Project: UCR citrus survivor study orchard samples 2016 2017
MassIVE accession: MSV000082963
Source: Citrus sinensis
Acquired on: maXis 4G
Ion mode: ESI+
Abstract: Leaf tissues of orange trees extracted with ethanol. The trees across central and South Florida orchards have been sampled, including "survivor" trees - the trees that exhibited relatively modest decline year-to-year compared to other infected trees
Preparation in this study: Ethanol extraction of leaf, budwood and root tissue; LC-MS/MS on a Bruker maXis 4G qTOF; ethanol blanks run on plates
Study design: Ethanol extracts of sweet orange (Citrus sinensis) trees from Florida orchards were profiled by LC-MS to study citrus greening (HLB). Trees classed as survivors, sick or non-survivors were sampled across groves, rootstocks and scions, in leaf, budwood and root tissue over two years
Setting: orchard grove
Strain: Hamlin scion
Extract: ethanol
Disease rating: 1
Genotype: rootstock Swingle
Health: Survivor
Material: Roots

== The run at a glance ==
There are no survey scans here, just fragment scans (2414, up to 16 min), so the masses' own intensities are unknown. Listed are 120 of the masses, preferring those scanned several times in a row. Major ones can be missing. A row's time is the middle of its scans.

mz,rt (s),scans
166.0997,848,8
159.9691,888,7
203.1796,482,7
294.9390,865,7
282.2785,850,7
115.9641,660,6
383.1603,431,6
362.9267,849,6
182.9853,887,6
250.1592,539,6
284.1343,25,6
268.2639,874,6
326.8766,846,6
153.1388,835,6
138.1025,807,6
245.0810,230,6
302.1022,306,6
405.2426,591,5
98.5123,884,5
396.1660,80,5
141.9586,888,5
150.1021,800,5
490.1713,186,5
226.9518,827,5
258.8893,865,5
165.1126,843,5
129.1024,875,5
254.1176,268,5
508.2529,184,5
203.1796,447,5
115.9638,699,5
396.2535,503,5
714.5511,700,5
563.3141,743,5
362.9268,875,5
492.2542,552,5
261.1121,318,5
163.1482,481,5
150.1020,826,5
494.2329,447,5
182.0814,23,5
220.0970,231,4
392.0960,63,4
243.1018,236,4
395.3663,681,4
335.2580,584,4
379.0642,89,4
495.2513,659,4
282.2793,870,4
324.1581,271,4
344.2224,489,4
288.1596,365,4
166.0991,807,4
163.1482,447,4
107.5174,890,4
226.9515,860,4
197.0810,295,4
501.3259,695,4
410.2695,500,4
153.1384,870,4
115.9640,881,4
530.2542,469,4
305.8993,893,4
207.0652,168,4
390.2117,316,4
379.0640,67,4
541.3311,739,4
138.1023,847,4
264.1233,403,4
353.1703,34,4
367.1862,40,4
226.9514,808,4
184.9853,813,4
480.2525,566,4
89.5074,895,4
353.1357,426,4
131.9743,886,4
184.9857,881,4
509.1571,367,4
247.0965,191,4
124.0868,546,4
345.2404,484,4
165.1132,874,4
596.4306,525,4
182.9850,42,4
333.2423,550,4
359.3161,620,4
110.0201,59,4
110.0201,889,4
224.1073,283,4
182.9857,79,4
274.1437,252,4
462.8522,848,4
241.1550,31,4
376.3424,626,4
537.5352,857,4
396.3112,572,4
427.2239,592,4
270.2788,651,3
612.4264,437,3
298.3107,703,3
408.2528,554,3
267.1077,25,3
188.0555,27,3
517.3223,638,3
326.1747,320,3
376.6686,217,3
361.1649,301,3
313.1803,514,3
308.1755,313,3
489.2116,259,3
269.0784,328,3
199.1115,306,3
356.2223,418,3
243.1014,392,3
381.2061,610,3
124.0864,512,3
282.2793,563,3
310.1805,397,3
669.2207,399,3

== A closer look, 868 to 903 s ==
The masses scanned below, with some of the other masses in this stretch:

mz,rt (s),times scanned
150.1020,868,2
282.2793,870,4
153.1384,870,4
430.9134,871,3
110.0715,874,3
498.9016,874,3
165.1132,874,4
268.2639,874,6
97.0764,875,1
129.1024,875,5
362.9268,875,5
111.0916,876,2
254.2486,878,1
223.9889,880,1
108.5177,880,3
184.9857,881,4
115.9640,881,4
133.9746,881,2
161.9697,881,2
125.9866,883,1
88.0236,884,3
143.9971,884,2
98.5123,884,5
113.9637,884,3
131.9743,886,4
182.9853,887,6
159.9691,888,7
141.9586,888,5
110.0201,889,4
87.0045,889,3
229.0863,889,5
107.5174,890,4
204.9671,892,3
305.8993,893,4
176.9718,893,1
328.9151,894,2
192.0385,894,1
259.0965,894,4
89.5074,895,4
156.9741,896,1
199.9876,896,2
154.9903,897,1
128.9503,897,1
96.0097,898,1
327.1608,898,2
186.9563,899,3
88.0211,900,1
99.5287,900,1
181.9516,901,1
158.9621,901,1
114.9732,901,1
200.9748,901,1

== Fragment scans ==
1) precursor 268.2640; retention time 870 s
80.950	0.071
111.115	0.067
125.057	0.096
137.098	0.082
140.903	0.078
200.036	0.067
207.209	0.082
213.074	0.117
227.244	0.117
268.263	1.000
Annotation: Best ion formula, uncertain: C17H34NO+. This scan alone may not settle the call.

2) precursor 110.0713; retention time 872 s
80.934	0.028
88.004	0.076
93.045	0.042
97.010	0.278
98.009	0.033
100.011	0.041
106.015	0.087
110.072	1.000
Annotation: Likely formula C5H7N3 ([M+H]+, ion C5H8N3+).

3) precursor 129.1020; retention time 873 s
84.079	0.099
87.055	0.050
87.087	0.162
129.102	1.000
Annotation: The ion is C6H13N2O+. This scan alone may not settle the call.

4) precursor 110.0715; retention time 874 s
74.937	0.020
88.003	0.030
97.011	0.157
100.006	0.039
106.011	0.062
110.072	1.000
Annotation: Best ion formula, uncertain: C5H8N3+.

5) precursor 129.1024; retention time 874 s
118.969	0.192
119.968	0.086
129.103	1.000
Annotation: Best ion formula, uncertain: C6H13N2O+.

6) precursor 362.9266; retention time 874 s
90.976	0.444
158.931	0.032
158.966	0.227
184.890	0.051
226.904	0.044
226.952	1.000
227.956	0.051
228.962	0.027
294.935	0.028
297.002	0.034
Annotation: Reads as salt cluster ion. Confidence 0.80.

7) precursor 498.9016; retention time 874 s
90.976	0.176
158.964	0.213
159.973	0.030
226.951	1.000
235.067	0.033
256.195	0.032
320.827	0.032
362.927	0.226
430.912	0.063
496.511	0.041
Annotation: Reads as salt cluster ion. Confidence 0.80.

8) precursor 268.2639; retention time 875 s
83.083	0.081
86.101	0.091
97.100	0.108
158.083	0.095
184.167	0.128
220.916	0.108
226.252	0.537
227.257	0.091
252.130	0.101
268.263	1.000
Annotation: Likely formula C17H33NO ([M+H]+, ion C17H34NO+).

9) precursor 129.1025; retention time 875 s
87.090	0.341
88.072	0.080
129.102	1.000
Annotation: The ion is C6H13N2O+. This scan alone may not settle the call.

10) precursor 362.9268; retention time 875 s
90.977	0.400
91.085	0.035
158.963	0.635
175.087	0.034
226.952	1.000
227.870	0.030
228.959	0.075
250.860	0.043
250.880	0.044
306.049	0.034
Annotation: Reads as salt cluster ion. Confidence 0.80.

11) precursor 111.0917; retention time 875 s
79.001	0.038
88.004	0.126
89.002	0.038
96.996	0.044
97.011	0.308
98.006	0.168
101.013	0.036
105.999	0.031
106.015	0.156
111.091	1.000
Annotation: Best ion formula, uncertain: C6H11N2+. This scan alone may not settle the call.

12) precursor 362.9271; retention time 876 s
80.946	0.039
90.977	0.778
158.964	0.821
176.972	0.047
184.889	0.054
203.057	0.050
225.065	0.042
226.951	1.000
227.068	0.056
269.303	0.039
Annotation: Reads as salt cluster ion. Confidence 0.80.

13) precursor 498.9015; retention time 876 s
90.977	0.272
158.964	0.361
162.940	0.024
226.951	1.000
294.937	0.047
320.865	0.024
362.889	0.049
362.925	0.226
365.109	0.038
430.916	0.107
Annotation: Reads as salt cluster ion. Confidence 0.80.

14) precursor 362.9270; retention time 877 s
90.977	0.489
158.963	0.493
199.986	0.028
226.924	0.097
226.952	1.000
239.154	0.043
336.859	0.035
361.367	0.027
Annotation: Reads as salt cluster ion. Confidence 0.80.

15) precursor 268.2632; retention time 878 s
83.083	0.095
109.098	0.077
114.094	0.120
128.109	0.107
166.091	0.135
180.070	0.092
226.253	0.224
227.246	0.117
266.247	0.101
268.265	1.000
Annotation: The ion is C17H34NO+. This scan alone may not settle the call.

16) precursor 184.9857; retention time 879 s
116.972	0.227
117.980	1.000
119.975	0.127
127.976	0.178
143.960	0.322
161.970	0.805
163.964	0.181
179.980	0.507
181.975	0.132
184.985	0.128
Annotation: Reads as inorganic or metal-containing ion. Confidence 0.80.

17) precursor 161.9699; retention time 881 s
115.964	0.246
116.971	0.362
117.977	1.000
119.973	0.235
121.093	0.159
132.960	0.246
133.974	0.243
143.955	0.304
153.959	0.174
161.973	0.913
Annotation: Reads as inorganic or metal-containing ion. Confidence 0.80.

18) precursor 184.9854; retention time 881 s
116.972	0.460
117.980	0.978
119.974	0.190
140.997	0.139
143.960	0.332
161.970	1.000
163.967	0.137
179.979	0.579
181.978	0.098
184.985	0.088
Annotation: Reads as inorganic or metal-containing ion. Confidence 0.80.

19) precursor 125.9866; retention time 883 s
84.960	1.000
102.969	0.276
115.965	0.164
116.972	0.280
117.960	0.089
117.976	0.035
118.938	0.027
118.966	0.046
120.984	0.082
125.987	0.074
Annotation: Reads as inorganic or metal-containing ion. Confidence 0.80.

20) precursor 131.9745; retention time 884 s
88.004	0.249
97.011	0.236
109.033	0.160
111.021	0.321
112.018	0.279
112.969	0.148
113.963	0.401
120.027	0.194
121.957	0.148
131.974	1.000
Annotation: Probably not a sample metabolite as such: iron adduct ion, FeC2H6NO2+. This scan alone may not settle the call. Confidence 0.91.

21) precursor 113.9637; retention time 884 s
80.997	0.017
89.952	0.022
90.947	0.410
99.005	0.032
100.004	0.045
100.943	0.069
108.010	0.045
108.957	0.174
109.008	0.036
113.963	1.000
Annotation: Reads as inorganic or metal-containing ion. Confidence 0.80.

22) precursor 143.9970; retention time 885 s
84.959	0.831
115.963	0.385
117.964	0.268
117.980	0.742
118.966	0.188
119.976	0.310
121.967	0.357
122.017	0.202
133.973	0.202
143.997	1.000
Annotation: Reads as inorganic or metal-containing ion. Confidence 0.80.

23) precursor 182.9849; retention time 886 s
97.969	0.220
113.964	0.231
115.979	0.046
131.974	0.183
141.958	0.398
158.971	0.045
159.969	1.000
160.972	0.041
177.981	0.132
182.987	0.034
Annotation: Reads as inorganic or metal-containing ion. Confidence 0.80.

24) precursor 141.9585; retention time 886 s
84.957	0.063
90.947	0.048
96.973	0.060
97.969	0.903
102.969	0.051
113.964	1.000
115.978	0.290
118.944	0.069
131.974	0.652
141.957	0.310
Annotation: Reads as inorganic or metal-containing ion. Confidence 0.80.

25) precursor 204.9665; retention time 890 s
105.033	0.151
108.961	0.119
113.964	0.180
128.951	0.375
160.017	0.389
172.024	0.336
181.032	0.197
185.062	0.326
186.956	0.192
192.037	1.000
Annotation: Precursor loses H2O to 186.956. No formula scored well. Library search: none.

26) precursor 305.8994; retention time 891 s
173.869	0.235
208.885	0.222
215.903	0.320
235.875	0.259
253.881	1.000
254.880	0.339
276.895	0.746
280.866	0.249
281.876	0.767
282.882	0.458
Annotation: Reads as inorganic or metal-containing ion. Confidence 0.80.

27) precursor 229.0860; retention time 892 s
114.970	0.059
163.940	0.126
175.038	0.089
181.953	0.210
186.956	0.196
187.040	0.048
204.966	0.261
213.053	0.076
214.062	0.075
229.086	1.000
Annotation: Likely formula C14H12O3 ([M+H]+, ion C14H13O3+).

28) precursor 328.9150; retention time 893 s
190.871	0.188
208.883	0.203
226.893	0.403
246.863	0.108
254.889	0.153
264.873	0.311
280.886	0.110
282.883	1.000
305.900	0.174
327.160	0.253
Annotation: Reads as inorganic or metal-containing ion. Confidence 0.80.

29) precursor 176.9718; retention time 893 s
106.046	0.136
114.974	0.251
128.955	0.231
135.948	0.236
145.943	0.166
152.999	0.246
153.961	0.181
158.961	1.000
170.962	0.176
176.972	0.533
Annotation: Best ion formula, uncertain: CH7O6P2+. This scan alone may not settle the call. Much of the strong signal is not assigned to this ion.

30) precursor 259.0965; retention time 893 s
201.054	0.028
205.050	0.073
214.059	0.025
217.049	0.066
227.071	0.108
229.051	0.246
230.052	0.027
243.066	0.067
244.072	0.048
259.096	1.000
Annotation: The ion is C15H15O4+. This scan alone may not settle the call.

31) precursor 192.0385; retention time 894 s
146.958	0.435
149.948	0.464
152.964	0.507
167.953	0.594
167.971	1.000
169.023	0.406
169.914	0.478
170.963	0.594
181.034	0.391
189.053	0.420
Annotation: Reads as inorganic or metal-containing ion. Confidence 0.65.

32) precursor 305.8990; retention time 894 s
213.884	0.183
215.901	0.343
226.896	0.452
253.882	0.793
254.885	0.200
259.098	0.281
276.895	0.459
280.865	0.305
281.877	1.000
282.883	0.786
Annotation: Reads as inorganic or metal-containing ion. Confidence 0.80.

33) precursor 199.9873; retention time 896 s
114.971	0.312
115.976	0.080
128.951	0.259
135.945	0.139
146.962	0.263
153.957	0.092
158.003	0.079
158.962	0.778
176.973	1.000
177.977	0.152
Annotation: Reads as inorganic or metal-containing ion. Confidence 0.80.

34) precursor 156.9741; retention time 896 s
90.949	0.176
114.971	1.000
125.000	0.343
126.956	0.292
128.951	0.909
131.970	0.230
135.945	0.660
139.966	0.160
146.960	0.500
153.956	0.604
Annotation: Reads as inorganic or metal-containing ion. Confidence 0.80.

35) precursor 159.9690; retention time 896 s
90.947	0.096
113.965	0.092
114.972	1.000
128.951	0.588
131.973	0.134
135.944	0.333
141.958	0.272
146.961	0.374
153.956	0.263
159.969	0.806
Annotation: Reads as inorganic or metal-containing ion. Confidence 0.80.

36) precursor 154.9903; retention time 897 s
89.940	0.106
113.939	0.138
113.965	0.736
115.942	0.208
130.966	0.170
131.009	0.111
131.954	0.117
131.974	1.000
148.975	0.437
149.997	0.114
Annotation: Reads as inorganic or metal-containing ion. Confidence 0.65.

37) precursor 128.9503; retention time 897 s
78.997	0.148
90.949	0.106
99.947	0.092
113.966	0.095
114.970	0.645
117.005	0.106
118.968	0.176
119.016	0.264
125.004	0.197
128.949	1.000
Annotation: Reads as inorganic or metal-containing ion. Confidence 0.65.

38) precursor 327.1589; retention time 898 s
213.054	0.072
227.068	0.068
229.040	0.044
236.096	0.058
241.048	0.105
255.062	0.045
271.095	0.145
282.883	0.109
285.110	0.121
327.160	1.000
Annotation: Best ion formula, uncertain: C20H23O4+.

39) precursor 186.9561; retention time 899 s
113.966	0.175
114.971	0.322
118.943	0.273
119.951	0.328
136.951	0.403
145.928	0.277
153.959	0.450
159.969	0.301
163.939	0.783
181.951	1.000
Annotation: Reads as inorganic or metal-containing ion. Confidence 0.80.

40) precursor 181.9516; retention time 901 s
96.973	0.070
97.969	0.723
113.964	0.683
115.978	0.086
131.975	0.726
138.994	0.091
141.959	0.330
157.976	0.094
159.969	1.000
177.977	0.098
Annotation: Reads as inorganic or metal-containing ion. Confidence 0.80.

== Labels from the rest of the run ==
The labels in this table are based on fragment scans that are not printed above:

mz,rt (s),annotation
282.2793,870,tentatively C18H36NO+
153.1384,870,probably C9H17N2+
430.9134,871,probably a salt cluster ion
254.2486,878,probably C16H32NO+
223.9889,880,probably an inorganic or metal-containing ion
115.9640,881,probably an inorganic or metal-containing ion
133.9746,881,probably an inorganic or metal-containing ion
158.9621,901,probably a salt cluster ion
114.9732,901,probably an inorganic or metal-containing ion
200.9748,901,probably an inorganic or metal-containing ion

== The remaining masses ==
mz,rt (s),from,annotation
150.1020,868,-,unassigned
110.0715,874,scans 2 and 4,probably C5H7N3 [M+H]+
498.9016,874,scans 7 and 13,probably a salt cluster ion
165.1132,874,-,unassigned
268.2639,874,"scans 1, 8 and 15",probably C17H33NO [M+H]+
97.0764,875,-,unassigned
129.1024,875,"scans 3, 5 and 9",probably C6H13N2O+
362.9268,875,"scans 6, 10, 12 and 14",probably a salt cluster ion
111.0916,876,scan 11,tentatively C6H11N2+
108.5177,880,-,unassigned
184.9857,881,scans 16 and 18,probably an inorganic or metal-containing ion
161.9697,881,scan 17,probably an inorganic or metal-containing ion
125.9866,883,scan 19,probably an inorganic or metal-containing ion
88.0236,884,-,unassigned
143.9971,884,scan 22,probably an inorganic or metal-containing ion
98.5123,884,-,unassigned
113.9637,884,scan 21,probably an inorganic or metal-containing ion
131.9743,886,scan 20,probably an iron adduct ion
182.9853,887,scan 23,probably an inorganic or metal-containing ion
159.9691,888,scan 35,probably an inorganic or metal-containing ion
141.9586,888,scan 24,probably an inorganic or metal-containing ion
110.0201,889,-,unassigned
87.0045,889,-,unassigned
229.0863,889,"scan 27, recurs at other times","probably C14H12O3 [M+H]+ (perhaps background, or a peak's tail)"
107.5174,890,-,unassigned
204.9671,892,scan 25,unassigned
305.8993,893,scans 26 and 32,probably an inorganic or metal-containing ion
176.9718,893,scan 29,tentatively CH7O6P2+ (the spectrum may be mixed)
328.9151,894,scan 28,probably an inorganic or metal-containing ion
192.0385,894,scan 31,probably an inorganic or metal-containing ion
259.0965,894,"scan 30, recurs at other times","probably C15H15O4+ (perhaps background, or a peak's tail)"
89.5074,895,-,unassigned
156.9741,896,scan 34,probably an inorganic or metal-containing ion
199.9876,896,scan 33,probably an inorganic or metal-containing ion
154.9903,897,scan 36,probably an inorganic or metal-containing ion
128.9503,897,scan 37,probably an inorganic or metal-containing ion
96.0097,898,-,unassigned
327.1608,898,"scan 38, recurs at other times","tentatively C20H23O4+ (perhaps background, or a peak's tail)"
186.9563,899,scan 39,probably an inorganic or metal-containing ion
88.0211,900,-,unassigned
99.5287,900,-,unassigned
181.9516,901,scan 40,probably an inorganic or metal-containing ion